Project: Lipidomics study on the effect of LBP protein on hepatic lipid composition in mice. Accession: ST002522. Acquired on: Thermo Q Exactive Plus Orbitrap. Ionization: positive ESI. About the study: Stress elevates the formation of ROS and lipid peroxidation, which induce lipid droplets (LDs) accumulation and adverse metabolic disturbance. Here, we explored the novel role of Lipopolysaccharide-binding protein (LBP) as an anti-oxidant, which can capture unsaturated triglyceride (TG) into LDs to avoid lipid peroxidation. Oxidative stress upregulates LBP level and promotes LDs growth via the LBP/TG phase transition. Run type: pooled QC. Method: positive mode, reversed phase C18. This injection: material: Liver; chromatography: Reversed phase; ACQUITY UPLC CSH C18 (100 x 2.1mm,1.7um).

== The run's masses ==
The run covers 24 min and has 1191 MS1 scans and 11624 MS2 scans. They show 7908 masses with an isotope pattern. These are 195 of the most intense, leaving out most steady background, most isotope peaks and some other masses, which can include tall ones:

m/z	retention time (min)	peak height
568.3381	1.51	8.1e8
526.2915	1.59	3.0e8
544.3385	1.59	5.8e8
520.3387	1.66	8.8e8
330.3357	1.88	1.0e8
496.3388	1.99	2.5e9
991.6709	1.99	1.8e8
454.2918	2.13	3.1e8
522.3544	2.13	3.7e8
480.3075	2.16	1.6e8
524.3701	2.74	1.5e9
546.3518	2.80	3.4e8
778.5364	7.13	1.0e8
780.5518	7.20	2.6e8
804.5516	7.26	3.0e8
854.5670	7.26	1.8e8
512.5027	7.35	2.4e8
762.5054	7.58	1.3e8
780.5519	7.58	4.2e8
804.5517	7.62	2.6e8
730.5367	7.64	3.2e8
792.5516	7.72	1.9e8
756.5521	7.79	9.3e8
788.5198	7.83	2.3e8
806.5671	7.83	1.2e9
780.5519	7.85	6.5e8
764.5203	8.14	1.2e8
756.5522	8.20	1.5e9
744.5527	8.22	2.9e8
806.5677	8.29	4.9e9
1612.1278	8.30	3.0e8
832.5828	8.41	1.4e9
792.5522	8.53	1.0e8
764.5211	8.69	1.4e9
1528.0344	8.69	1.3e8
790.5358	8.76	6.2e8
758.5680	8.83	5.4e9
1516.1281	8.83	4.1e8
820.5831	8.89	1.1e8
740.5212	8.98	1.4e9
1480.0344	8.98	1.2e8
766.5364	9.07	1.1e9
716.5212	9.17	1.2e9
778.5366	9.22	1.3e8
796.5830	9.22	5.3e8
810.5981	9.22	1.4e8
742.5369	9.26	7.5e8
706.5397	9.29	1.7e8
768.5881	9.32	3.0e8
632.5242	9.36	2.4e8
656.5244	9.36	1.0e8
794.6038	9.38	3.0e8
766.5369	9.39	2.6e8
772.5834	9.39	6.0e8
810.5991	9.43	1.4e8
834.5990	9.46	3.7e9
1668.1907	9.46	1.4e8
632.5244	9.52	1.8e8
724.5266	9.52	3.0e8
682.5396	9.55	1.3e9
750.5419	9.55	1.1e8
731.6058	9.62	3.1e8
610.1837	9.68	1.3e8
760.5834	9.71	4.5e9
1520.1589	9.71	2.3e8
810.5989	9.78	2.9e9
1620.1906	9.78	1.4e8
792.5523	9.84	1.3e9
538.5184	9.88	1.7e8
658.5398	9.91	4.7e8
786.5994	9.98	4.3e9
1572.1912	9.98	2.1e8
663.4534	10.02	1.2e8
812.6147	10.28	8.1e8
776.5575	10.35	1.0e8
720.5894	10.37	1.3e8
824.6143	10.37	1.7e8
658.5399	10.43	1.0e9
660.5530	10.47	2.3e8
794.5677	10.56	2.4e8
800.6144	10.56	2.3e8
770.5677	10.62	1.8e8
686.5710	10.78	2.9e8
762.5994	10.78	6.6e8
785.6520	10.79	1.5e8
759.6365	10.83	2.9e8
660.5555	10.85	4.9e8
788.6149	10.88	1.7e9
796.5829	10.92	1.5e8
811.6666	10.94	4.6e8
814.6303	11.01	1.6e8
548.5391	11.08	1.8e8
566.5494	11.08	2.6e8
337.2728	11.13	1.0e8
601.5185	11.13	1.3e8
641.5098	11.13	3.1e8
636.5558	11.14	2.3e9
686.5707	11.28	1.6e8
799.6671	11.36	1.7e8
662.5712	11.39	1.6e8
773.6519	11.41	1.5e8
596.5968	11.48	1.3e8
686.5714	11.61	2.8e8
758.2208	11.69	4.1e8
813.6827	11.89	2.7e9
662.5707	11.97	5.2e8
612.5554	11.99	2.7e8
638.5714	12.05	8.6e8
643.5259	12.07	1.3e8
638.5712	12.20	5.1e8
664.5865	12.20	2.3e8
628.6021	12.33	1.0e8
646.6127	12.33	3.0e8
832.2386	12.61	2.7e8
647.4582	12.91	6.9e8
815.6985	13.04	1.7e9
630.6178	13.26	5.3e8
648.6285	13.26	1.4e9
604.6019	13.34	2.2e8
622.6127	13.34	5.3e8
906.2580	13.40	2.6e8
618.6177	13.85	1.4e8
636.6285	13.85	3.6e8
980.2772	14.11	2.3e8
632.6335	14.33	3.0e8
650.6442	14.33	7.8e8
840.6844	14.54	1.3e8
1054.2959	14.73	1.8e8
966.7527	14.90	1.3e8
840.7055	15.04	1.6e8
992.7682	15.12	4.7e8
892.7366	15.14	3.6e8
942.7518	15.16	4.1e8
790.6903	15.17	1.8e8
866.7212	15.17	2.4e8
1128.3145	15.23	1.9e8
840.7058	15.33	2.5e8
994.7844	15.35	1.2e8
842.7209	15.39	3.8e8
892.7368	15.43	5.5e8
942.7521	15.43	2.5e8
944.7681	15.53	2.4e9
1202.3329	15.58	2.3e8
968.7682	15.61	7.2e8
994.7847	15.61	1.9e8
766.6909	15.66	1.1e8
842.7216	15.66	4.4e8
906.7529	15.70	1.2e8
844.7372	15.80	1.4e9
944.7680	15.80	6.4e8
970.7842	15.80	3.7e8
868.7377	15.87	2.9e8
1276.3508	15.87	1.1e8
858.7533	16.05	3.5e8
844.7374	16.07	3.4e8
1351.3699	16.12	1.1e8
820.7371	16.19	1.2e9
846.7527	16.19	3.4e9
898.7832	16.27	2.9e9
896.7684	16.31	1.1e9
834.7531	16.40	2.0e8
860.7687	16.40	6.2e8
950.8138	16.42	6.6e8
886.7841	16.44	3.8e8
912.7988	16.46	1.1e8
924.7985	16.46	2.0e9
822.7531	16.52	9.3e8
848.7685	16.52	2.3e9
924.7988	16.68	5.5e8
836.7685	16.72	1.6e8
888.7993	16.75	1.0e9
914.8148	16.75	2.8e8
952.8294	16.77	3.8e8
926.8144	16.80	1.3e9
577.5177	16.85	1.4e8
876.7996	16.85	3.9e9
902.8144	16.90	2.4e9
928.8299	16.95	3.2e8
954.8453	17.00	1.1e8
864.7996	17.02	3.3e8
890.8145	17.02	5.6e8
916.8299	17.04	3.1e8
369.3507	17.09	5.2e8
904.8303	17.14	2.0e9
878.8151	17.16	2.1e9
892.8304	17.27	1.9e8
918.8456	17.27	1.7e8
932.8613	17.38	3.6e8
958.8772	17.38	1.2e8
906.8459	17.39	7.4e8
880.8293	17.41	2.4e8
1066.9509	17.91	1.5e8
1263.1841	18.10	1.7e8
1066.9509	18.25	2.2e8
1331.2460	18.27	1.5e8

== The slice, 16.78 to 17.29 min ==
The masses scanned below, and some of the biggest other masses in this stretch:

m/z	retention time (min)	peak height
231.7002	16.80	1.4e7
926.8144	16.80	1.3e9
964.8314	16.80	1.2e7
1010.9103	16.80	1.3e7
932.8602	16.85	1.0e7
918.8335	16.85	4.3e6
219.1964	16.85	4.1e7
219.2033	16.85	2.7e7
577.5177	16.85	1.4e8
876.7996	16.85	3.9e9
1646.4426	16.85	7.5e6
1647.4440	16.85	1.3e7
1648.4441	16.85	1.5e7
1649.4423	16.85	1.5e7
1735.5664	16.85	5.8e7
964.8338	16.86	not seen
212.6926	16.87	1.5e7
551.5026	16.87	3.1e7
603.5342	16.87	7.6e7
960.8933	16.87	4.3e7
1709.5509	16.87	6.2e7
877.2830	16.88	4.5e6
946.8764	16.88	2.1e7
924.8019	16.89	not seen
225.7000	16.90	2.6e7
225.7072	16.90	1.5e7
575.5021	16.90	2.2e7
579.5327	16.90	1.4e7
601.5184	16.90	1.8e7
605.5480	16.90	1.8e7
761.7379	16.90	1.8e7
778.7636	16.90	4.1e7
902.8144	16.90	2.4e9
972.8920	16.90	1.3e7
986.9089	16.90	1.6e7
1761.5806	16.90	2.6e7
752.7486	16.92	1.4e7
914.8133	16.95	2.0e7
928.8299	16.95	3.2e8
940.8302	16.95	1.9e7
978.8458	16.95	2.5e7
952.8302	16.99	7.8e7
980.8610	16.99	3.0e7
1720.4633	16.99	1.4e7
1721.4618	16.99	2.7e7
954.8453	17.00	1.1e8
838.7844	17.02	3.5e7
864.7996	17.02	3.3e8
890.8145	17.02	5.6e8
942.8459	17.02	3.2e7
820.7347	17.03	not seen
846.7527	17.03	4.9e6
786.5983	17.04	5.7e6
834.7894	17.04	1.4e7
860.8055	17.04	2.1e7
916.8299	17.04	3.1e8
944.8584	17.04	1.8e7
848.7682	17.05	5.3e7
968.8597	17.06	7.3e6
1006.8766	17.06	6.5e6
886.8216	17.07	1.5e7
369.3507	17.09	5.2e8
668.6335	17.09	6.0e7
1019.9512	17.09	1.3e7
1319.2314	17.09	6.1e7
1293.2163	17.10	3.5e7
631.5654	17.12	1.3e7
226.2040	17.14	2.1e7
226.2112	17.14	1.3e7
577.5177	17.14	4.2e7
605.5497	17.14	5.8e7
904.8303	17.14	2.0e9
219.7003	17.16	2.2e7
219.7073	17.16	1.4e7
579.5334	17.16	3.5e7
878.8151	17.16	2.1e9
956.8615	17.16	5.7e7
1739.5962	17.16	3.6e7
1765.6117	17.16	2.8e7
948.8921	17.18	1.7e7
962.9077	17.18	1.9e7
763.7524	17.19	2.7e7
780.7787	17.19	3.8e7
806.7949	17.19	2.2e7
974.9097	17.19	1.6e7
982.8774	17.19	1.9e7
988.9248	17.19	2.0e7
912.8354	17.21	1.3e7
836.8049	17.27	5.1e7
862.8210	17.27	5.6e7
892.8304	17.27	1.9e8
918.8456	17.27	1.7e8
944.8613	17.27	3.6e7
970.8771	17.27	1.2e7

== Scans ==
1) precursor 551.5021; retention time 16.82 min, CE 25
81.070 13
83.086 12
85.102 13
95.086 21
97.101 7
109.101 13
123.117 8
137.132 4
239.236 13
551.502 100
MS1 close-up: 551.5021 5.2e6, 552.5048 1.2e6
Composition C35H67O4+; not identified further.
Fragment ions: m/z 551.502 C35H67O4+ (precursor); m/z 239.236 C16H31O+; m/z 137.132 C10H17+; m/z 123.117 C9H15+; m/z 109.101 C8H13+; m/z 97.101 C7H13+; m/z 95.086 C7H11+; m/z 85.102 C6H13+; m/z 83.086 C6H11+; m/z 81.070 C6H9+

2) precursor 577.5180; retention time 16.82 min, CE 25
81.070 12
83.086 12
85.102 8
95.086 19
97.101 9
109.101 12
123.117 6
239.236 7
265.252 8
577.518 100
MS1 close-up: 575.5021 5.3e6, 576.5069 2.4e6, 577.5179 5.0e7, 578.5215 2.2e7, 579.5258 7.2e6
Composition C37H69O4+; not identified further.
Fragment ions: m/z 577.518 C37H69O4+ (precursor); m/z 239.236 C16H31O+; m/z 123.117 C9H15+; m/z 109.101 C8H13+; m/z 97.101 C7H13+; m/z 95.086 C7H11+; m/z 85.102 C6H13+; m/z 83.086 C6H11+; m/z 81.070 C6H9+

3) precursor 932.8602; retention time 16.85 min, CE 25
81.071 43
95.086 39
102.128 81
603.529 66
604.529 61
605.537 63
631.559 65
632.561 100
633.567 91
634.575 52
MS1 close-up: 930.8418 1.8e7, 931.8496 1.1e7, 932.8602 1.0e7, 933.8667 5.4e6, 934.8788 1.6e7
Composition C59H114NO6+; not identified further.
Fragment ions: m/z 632.561 C40H74NO4+; m/z 605.537 C38H71NO4+•; m/z 604.529 C38H70NO4+; m/z 95.086 C7H11+; m/z 81.071 C6H9+

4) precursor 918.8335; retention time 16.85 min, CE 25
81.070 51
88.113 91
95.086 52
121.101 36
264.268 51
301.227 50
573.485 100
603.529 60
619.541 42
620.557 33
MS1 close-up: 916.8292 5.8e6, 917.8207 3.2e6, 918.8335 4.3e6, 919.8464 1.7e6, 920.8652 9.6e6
Tentative composition C58H110NO6+. The selected precursor is its M+2 isotope peak.

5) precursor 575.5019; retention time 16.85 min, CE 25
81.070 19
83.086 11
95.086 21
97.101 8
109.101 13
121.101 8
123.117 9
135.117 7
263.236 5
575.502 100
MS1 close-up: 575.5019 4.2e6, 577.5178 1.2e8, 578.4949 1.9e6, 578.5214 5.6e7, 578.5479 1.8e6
Composition C37H67O4+; not identified further.
Fragment ions: m/z 575.502 C37H67O4+ (precursor); m/z 135.117 C10H15+; m/z 123.117 C9H15+; m/z 121.101 C9H13+; m/z 109.101 C8H13+; m/z 97.101 C7H13+; m/z 95.086 C7H11+; m/z 83.086 C6H11+; m/z 81.070 C6H9+

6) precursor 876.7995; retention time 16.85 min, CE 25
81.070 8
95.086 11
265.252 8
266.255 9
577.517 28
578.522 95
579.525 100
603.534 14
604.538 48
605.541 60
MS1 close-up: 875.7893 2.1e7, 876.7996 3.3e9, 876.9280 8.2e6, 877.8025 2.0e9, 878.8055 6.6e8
Composition C55H106NO6+; not identified further.
Fragment ions: m/z 605.541 C38H71NO4+•; m/z 603.534 C39H71O4+; m/z 265.252 C18H33O+; m/z 95.086 C7H11+; m/z 81.070 C6H9+

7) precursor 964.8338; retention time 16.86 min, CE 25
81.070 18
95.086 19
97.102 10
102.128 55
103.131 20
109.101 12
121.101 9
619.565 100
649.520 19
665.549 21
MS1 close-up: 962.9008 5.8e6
Composition C62H110NO6+; not identified further.
Fragment ions: m/z 665.549 C44H73O4+; m/z 649.520 C43H69O4+; m/z 619.565 C40H75O4+; m/z 121.101 C9H13+; m/z 109.101 C8H13+; m/z 97.102 C7H13+; m/z 95.086 C7H11+; m/z 81.070 C6H9+

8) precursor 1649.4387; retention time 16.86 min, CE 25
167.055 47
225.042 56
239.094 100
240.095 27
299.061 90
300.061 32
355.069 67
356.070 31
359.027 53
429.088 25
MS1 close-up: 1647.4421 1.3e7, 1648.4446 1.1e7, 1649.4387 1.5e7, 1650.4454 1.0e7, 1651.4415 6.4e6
Reads as siloxane background ion.

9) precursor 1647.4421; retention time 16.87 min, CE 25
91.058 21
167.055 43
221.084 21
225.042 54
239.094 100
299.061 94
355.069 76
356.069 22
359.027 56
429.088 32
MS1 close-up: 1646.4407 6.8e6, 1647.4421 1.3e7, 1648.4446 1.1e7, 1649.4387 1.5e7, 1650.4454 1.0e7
Reads as siloxane background ion.

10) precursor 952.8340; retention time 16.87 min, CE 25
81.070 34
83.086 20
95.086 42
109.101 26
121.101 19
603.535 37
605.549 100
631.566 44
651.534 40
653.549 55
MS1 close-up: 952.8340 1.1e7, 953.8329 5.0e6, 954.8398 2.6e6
Lipid: TG 58:6 (C61H106O6, [M+NH4]+). Only the total of carbons and double bonds is known.
Fragment ions: m/z 653.549 C43H73O4+; m/z 651.534 C43H71O4+; m/z 631.566 C41H75O4+; m/z 605.549 C39H73O4+; m/z 603.535 C39H71O4+; m/z 121.101 C9H13+; m/z 109.101 C8H13+; m/z 95.086 C7H11+; m/z 83.086 C6H11+; m/z 81.070 C6H9+

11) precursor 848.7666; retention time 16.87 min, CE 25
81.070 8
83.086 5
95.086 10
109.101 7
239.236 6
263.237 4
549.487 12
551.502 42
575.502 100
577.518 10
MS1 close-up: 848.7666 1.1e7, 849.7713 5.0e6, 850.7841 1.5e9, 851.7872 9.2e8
triacylglycerol; TG 50:2; C53H98O6; [M+NH4]+.
Fragment ions: m/z 577.518 C37H69O4+; m/z 575.502 C37H67O4+; m/z 551.502 C35H67O4+; m/z 549.487 C35H65O4+; m/z 263.237 C18H31O+; m/z 109.101 C8H13+; m/z 95.086 C7H11+; m/z 83.086 C6H11+; m/z 81.070 C6H9+

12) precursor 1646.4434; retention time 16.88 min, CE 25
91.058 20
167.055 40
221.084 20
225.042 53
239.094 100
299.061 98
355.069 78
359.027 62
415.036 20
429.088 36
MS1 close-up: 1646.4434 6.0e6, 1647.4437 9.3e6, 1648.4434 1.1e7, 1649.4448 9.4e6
Reads as siloxane background ion.

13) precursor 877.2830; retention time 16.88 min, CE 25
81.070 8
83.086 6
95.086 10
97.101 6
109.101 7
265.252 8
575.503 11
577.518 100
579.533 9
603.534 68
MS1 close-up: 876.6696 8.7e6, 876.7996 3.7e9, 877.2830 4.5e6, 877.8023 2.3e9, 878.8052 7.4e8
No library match. No formula scored well. Small ions: 109.101 C8H13+, 97.101 C7H13+, 95.086 C7H11+, 83.086 C6H11+, 81.070 C6H9+. The spectrum may be mixed.

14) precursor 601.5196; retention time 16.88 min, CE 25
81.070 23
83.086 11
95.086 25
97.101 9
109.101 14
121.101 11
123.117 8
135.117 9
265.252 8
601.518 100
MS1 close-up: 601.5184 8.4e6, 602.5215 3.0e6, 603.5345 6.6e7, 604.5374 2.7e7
Likely formula C39H70O5 ([M+H-H2O]+, ion C39H69O4+). Class: Glycerolipids.
Fragment ions: m/z 601.518 C39H69O4+ (precursor); m/z 135.117 C10H15+; m/z 123.117 C9H15+; m/z 121.101 C9H13+; m/z 109.101 C8H13+; m/z 97.101 C7H13+; m/z 95.086 C7H11+; m/z 83.086 C6H11+; m/z 81.070 C6H9+

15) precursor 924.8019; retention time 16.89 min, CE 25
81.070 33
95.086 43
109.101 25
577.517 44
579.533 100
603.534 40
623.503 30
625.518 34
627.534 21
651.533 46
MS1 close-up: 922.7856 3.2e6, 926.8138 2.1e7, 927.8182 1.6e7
triacylglycerol; TG 56:6; C59H102O6; [M+NH4]+.
Fragment ions: m/z 651.533 C43H71O4+; m/z 627.534 C41H71O4+; m/z 625.518 C41H69O4+; m/z 623.503 C41H67O4+; m/z 603.534 C39H71O4+; m/z 109.101 C8H13+; m/z 95.086 C7H11+; m/z 81.070 C6H9+

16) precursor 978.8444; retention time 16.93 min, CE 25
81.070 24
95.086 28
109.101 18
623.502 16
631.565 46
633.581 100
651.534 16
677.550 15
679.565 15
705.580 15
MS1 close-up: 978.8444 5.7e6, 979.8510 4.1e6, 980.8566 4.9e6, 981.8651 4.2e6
Likely formula C63H108O6 ([M+NH4]+, ion C63H112NO6+).
Fragment ions: m/z 679.565 C45H75O4+; m/z 677.550 C45H73O4+; m/z 651.534 C43H71O4+; m/z 633.581 C41H77O4+; m/z 631.565 C41H75O4+; m/z 623.502 C41H67O4+; m/z 109.101 C8H13+; m/z 95.086 C7H11+; m/z 81.070 C6H9+

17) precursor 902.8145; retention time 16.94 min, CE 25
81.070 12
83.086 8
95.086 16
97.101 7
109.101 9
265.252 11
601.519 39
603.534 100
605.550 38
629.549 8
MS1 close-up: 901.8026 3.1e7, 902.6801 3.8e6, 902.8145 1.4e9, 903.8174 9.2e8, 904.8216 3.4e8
Lipid: TG 54:3 (C57H104O6, [M+NH4]+).
Fragment ions: m/z 629.549 C41H73O4+; m/z 605.550 C39H73O4+; m/z 603.534 C39H71O4+; m/z 601.519 C39H69O4+; m/z 265.252 C18H33O+; m/z 109.101 C8H13+; m/z 97.101 C7H13+; m/z 95.086 C7H11+; m/z 83.086 C6H11+; m/z 81.070 C6H9+

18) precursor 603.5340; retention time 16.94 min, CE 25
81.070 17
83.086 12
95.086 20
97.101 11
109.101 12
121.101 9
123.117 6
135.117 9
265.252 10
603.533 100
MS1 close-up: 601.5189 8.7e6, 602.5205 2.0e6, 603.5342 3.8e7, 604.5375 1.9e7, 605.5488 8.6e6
Comes out with scan 17, which has this ion among its fragments, so it may be a piece broken off in the ion source. From this scan alone: Composition C39H71O4+; not identified further.
Fragment ions: m/z 603.533 C39H71O4+ (precursor); m/z 265.252 C18H33O+; m/z 135.117 C10H15+; m/z 123.117 C9H15+; m/z 121.101 C9H13+; m/z 109.101 C8H13+; m/z 97.101 C7H13+; m/z 95.086 C7H11+; m/z 83.086 C6H11+; m/z 81.070 C6H9+

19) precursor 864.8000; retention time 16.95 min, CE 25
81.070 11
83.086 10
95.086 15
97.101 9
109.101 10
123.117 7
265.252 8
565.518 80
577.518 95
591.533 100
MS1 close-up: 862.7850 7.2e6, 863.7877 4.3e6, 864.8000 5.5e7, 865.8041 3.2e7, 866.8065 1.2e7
Lipid: TG 51:1 (C54H102O6, [M+NH4]+). Sum composition; the individual chains are not resolved.
Fragment ions: m/z 591.533 C38H71O4+; m/z 265.252 C18H33O+; m/z 123.117 C9H15+; m/z 109.101 C8H13+; m/z 97.101 C7H13+; m/z 95.086 C7H11+; m/z 83.086 C6H11+; m/z 81.070 C6H9+

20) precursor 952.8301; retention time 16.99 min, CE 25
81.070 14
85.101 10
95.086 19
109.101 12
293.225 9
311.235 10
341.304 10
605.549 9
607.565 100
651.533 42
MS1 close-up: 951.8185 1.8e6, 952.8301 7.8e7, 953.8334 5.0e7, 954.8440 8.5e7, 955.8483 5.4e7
Lipid: TG 58:6 (C61H106O6, [M+NH4]+).
Fragment ions: m/z 607.565 C39H75O4+; m/z 109.101 C8H13+; m/z 95.086 C7H11+; m/z 85.101 C6H13+; m/z 81.070 C6H9+

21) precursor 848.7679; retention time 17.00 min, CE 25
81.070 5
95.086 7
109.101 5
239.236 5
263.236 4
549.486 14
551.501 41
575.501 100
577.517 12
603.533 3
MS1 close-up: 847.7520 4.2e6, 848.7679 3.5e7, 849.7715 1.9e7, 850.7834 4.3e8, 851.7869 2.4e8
Level 3: TG 50:2 | C53H98O6 | [M+NH4]+.
Fragment ions: m/z 109.101 C8H13+; m/z 95.086 C7H11+; m/z 81.070 C6H9+

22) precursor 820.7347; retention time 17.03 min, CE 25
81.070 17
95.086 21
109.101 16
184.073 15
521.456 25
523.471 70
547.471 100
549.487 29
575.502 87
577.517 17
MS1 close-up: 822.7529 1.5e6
[M+NH4]+ of TG 48:2, C51H94O6 (rule-based lipid annotation). Only the total of carbons and double bonds is known.
Fragment ions: m/z 575.502 C37H67O4+; m/z 549.487 C35H65O4+; m/z 547.471 C35H63O4+; m/z 523.471 C33H63O4+; m/z 521.456 C33H61O4+; m/z 109.101 C8H13+; m/z 95.086 C7H11+; m/z 81.070 C6H9+

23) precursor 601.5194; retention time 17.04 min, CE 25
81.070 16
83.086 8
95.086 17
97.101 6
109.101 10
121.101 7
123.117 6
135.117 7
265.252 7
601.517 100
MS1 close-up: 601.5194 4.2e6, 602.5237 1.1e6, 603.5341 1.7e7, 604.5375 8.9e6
Likely formula C39H70O5 ([M+H-H2O]+, ion C39H69O4+).
Fragment ions: m/z 601.517 C39H69O4+ (precursor); m/z 135.117 C10H15+; m/z 123.117 C9H15+; m/z 121.101 C9H13+; m/z 109.101 C8H13+; m/z 97.101 C7H13+; m/z 95.086 C7H11+; m/z 83.086 C6H11+; m/z 81.070 C6H9+

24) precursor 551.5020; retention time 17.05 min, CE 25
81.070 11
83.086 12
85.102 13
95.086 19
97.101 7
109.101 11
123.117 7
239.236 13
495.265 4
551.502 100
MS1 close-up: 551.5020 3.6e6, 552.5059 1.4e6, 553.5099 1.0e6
Composition C35H67O4+; not identified further.
Fragment ions: m/z 551.502 C35H67O4+ (precursor); m/z 239.236 C16H31O+; m/z 123.117 C9H15+; m/z 109.101 C8H13+; m/z 97.101 C7H13+; m/z 95.086 C7H11+; m/z 85.102 C6H13+; m/z 83.086 C6H11+; m/z 81.070 C6H9+

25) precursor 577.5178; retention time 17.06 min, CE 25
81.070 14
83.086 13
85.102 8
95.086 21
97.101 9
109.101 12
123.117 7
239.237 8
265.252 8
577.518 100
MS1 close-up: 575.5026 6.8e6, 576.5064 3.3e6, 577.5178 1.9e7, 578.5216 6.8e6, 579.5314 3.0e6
Composition C37H69O4+; not identified further. Class: Glycerolipids.
Fragment ions: m/z 577.518 C37H69O4+ (precursor); m/z 265.252 C18H33O+; m/z 239.237 C16H31O+; m/z 123.117 C9H15+; m/z 109.101 C8H13+; m/z 97.101 C7H13+; m/z 95.086 C7H11+; m/z 85.102 C6H13+; m/z 83.086 C6H11+; m/z 81.070 C6H9+

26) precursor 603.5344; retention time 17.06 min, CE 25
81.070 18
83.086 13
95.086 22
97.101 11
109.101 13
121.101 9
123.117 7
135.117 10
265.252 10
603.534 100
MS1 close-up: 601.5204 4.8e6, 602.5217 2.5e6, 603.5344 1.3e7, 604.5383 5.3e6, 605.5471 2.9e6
Appears at about the same time as scan 17, whose fragments include this mass, so it may be a piece formed before the scan. From this scan alone: Composition C39H71O4+; not identified further.
Fragment ions: m/z 603.534 C39H71O4+ (precursor); m/z 265.252 C18H33O+; m/z 135.117 C10H15+; m/z 123.117 C9H15+; m/z 121.101 C9H13+; m/z 109.101 C8H13+; m/z 97.101 C7H13+; m/z 95.086 C7H11+; m/z 83.086 C6H11+; m/z 81.070 C6H9+

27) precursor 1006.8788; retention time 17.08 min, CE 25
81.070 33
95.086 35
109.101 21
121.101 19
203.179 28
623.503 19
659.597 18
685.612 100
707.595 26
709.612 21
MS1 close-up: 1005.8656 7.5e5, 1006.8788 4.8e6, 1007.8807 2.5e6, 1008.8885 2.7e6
triacylglycerol; TG 62:7; C65H112O6; [M+NH4]+.
Fragment ions: m/z 709.612 C47H81O4+; m/z 685.612 C45H81O4+; m/z 659.597 C43H79O4+; m/z 623.503 C41H67O4+; m/z 203.179 C15H23+; m/z 121.101 C9H13+; m/z 109.101 C8H13+; m/z 95.086 C7H11+; m/z 81.070 C6H9+

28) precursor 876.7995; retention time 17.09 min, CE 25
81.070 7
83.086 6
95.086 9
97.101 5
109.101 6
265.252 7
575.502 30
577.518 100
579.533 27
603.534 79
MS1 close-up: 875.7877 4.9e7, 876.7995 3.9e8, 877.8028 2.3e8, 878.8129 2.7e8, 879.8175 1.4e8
Level 3: TG 52:2 | C55H102O6 | [M+NH4]+.
Fragment ions: m/z 603.534 C39H71O4+; m/z 575.502 C37H67O4+; m/z 265.252 C18H33O+; m/z 109.101 C8H13+; m/z 97.101 C7H13+; m/z 95.086 C7H11+; m/z 83.086 C6H11+; m/z 81.070 C6H9+

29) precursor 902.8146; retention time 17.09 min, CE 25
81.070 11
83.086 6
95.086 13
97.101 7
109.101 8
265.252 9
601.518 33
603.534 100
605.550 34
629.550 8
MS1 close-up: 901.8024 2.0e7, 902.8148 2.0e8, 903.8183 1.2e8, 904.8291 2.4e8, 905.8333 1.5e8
Level 3: TG 54:3 | C57H104O6 | [M+NH4]+.
Fragment ions: m/z 629.550 C41H73O4+; m/z 605.550 C39H73O4+; m/z 603.534 C39H71O4+; m/z 601.518 C39H69O4+; m/z 109.101 C8H13+; m/z 97.101 C7H13+; m/z 95.086 C7H11+; m/z 83.086 C6H11+; m/z 81.070 C6H9+

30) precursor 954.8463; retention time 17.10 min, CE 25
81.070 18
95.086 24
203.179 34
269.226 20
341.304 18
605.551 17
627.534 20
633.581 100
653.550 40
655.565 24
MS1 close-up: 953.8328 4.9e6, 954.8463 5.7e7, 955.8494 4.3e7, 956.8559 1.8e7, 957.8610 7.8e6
[M+NH4]+ of TG 58:5, C61H108O6 (rule-based lipid annotation).
Fragment ions: m/z 655.565 C43H75O4+; m/z 653.550 C43H73O4+; m/z 633.581 C41H77O4+; m/z 627.534 C41H71O4+; m/z 605.551 C39H73O4+; m/z 341.304 C21H41O3+; m/z 203.179 C15H23+; m/z 95.086 C7H11+; m/z 81.070 C6H9+

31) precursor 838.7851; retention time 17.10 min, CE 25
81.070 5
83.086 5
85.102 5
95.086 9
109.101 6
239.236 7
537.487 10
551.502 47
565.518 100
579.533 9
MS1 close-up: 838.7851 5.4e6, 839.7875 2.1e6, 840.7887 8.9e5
Level 3: TG 49:0 | C52H100O6 | [M+NH4]+.
Fragment ions: m/z 551.502 C35H67O4+; m/z 537.487 C34H65O4+; m/z 109.101 C8H13+; m/z 95.086 C7H11+; m/z 85.102 C6H13+; m/z 83.086 C6H11+; m/z 81.070 C6H9+

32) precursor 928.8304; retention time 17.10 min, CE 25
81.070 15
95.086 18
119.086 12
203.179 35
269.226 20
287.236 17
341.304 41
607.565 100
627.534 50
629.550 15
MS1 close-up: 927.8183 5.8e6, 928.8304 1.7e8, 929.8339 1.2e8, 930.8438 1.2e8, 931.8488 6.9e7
triacylglycerol; TG 56:4; C59H106O6; [M+NH4]+.
Fragment ions: m/z 629.550 C41H73O4+; m/z 627.534 C41H71O4+; m/z 607.565 C39H75O4+; m/z 203.179 C15H23+; m/z 119.086 C9H11+; m/z 95.086 C7H11+; m/z 81.070 C6H9+

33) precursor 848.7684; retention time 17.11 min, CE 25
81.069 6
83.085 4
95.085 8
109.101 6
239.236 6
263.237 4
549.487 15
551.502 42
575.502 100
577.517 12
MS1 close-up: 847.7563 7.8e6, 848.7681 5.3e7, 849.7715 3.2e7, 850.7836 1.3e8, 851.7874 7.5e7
triacylglycerol; TG 50:2; C53H98O6; [M+NH4]+.
Fragment ions: m/z 549.487 C35H65O4+; m/z 263.237 C18H31O+; m/z 109.101 C8H13+; m/z 81.069 C6H9+

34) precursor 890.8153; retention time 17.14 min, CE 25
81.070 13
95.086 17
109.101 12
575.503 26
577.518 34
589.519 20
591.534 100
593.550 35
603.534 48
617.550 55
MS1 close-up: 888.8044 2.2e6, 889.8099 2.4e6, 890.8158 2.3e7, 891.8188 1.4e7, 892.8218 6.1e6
[M+NH4]+ of TG 53:2, C56H104O6 (rule-based lipid annotation). Sum composition; the individual chains are not resolved.
Fragment ions: m/z 617.550 C40H73O4+; m/z 603.534 C39H71O4+; m/z 593.550 C38H73O4+; m/z 591.534 C38H71O4+; m/z 589.519 C38H69O4+; m/z 577.518 C37H69O4+; m/z 575.503 C37H67O4+; m/z 109.101 C8H13+; m/z 95.086 C7H11+; m/z 81.070 C6H9+

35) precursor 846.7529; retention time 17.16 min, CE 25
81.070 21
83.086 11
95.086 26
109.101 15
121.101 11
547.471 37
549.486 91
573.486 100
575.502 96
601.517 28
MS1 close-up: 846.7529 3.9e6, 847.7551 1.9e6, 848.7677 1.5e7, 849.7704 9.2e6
Lipid: TG 50:3 (C53H96O6, [M+NH4]+).
Fragment ions: m/z 547.471 C35H63O4+; m/z 121.101 C9H13+; m/z 109.101 C8H13+; m/z 95.086 C7H11+; m/z 83.086 C6H11+; m/z 81.070 C6H9+

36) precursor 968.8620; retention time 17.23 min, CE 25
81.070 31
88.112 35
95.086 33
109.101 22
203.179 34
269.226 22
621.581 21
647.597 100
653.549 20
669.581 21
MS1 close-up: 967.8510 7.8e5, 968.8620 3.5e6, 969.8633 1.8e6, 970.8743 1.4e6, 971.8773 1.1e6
Composition C62H114NO6+; not identified further.
Fragment ions: m/z 669.581 C44H77O4+; m/z 647.597 C42H79O4+; m/z 621.581 C40H77O4+; m/z 203.179 C15H23+; m/z 109.101 C8H13+; m/z 95.086 C7H11+; m/z 81.070 C6H9+

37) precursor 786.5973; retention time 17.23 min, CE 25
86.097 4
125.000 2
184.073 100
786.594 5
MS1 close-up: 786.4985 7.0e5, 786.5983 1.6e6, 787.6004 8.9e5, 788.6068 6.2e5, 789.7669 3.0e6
Composition C44H85NO8P+; not identified further.
Fragment ions: m/z 786.594 C44H85NO8P+ (precursor); m/z 184.073 C5H15NO4P+

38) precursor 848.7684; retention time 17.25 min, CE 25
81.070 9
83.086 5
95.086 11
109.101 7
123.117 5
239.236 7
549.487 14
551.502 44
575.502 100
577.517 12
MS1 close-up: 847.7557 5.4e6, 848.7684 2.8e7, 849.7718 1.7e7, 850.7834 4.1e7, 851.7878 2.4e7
[M+NH4]+ of TG 50:2, C53H98O6 (rule-based lipid annotation).
Fragment ions: m/z 549.487 C35H65O4+; m/z 239.236 C16H31O+; m/z 123.117 C9H15+; m/z 109.101 C8H13+; m/z 95.086 C7H11+; m/z 83.086 C6H11+; m/z 81.070 C6H9+

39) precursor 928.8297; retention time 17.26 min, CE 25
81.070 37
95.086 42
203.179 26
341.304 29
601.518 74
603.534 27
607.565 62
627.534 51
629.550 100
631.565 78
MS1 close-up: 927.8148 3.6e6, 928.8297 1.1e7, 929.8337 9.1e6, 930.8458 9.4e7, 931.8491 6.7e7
Level 3: TG 56:4 | C59H106O6 | [M+NH4]+.
Fragment ions: m/z 631.565 C41H75O4+; m/z 629.550 C41H73O4+; m/z 627.534 C41H71O4+; m/z 607.565 C39H75O4+; m/z 603.534 C39H71O4+; m/z 601.518 C39H69O4+; m/z 203.179 C15H23+; m/z 95.086 C7H11+; m/z 81.070 C6H9+

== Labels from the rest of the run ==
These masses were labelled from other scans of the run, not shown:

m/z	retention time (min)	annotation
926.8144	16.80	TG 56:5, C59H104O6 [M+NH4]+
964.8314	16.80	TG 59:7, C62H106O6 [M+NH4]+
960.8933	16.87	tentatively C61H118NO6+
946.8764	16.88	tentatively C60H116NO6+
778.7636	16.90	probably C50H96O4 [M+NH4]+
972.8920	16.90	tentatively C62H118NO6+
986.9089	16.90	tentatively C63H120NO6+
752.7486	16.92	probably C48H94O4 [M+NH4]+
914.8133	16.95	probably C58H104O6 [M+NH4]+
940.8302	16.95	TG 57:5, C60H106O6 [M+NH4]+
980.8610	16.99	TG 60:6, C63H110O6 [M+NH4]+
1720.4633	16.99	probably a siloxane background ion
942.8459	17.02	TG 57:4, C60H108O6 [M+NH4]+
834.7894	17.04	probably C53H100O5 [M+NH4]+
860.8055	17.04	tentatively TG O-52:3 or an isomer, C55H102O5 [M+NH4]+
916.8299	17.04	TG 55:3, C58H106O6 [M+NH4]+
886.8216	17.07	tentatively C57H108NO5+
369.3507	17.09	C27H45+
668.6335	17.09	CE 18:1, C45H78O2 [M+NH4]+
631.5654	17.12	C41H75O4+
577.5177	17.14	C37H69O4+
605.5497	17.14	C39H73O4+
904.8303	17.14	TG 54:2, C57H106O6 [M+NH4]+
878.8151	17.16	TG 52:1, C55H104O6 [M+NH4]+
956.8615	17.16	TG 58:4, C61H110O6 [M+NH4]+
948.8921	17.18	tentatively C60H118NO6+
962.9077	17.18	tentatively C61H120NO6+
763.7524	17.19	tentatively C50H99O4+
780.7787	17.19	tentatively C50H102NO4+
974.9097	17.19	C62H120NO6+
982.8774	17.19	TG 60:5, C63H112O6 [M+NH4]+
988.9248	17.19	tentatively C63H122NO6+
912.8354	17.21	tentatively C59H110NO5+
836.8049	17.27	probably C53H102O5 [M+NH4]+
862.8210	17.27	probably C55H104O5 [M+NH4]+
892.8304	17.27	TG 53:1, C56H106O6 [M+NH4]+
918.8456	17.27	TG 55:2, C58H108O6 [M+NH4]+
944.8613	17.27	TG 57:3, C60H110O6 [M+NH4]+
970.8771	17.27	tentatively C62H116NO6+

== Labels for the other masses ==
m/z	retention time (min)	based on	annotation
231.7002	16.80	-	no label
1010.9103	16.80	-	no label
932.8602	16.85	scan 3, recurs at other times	C59H114NO6+ (perhaps background, or a peak's tail)
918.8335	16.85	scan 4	perhaps an isotope peak of C58H110NO6+
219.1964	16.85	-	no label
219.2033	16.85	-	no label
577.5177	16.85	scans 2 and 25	C37H69O4+
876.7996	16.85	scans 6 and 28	TG 52:2, C55H102O6 [M+NH4]+
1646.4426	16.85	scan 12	probably a siloxane background ion
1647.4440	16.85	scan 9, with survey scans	probably an isotope peak of 1646.4426
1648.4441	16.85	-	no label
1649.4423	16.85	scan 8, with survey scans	probably an isotope peak of 1648.4441
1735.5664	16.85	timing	probably [2M+NH4]+ of the molecule that gives 876.7996 (TG 52:2)
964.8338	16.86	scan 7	C62H110NO6+ (not in the survey scan, so doubtful)
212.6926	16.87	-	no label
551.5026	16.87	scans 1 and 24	C35H67O4+
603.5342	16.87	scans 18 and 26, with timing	C39H71O4+, probably an in-source fragment of the molecule that gives 876.7996 (TG 52:2)
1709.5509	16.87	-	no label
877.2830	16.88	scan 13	no label
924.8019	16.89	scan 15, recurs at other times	TG 56:6, C59H102O6 [M+NH4]+ (not in the survey scan, so doubtful) (perhaps background, or a peak's tail)
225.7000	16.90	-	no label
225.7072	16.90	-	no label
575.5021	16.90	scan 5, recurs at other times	C37H67O4+ (perhaps background, or a peak's tail)
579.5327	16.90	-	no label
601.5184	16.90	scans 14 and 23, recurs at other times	probably C39H70O5 [M+H-H2O]+ (perhaps background, or a peak's tail)
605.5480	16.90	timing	probably an in-source fragment of the molecule that gives 902.8144 (TG 54:3)
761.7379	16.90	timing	probably [M+H]+ of the molecule that gives 778.7636 (C50H96O4)
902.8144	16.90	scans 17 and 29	TG 54:3, C57H104O6 [M+NH4]+
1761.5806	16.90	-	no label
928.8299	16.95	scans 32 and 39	TG 56:4, C59H106O6 [M+NH4]+
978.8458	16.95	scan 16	probably C63H108O6 [M+NH4]+
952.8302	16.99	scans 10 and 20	TG 58:6, C61H106O6 [M+NH4]+
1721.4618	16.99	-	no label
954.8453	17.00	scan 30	TG 58:5, C61H108O6 [M+NH4]+
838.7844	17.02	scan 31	TG 49:0, C52H100O6 [M+NH4]+
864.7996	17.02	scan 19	TG 51:1, C54H102O6 [M+NH4]+
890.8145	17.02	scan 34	TG 53:2, C56H104O6 [M+NH4]+
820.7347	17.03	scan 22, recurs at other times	TG 48:2, C51H94O6 [M+NH4]+ (not in the survey scan, so doubtful) (perhaps background, or a peak's tail)
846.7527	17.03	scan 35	TG 50:3, C53H96O6 [M+NH4]+
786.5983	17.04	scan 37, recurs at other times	C44H85NO8P+ (perhaps background, or a peak's tail)
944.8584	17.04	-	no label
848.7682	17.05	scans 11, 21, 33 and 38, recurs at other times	TG 50:2, C53H98O6 [M+NH4]+ (perhaps background, or a peak's tail)
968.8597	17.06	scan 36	C62H114NO6+
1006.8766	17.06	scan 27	TG 62:7, C65H112O6 [M+NH4]+
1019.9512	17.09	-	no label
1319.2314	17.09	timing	probably [2M+NH4]+ of the molecule that gives 668.6335 (CE 18:1)
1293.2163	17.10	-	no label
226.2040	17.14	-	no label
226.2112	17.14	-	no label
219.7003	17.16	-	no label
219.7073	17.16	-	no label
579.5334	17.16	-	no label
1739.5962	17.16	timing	probably [2M+NH4]+ of the molecule that gives 878.8151 (TG 52:1)
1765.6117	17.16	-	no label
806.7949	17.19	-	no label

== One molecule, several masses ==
- At 16.85 min, 3 masses probably come from one molecule, TG 52:2 (C55H102O6): 876.7996 [M+NH4]+, 1735.5664 [2M+NH4]+ and 603.5342 fragment.
- At 16.90 min, 2 masses probably come from one molecule, TG 54:3 (C57H104O6): 902.8144 [M+NH4]+ and 605.5480 fragment.
- At 16.90 min, 2 masses probably come from one molecule, C50H96O4: 778.7636 [M+NH4]+ and 761.7379 [M+H]+.
- At 17.09 min, 2 masses probably come from one molecule, CE 18:1 (C45H78O2): 668.6335 [M+NH4]+ and 1319.2314 [2M+NH4]+.
- At 17.16 min, 2 masses probably come from one molecule, TG 52:1 (C55H104O6): 878.8151 [M+NH4]+ and 1739.5962 [2M+NH4]+.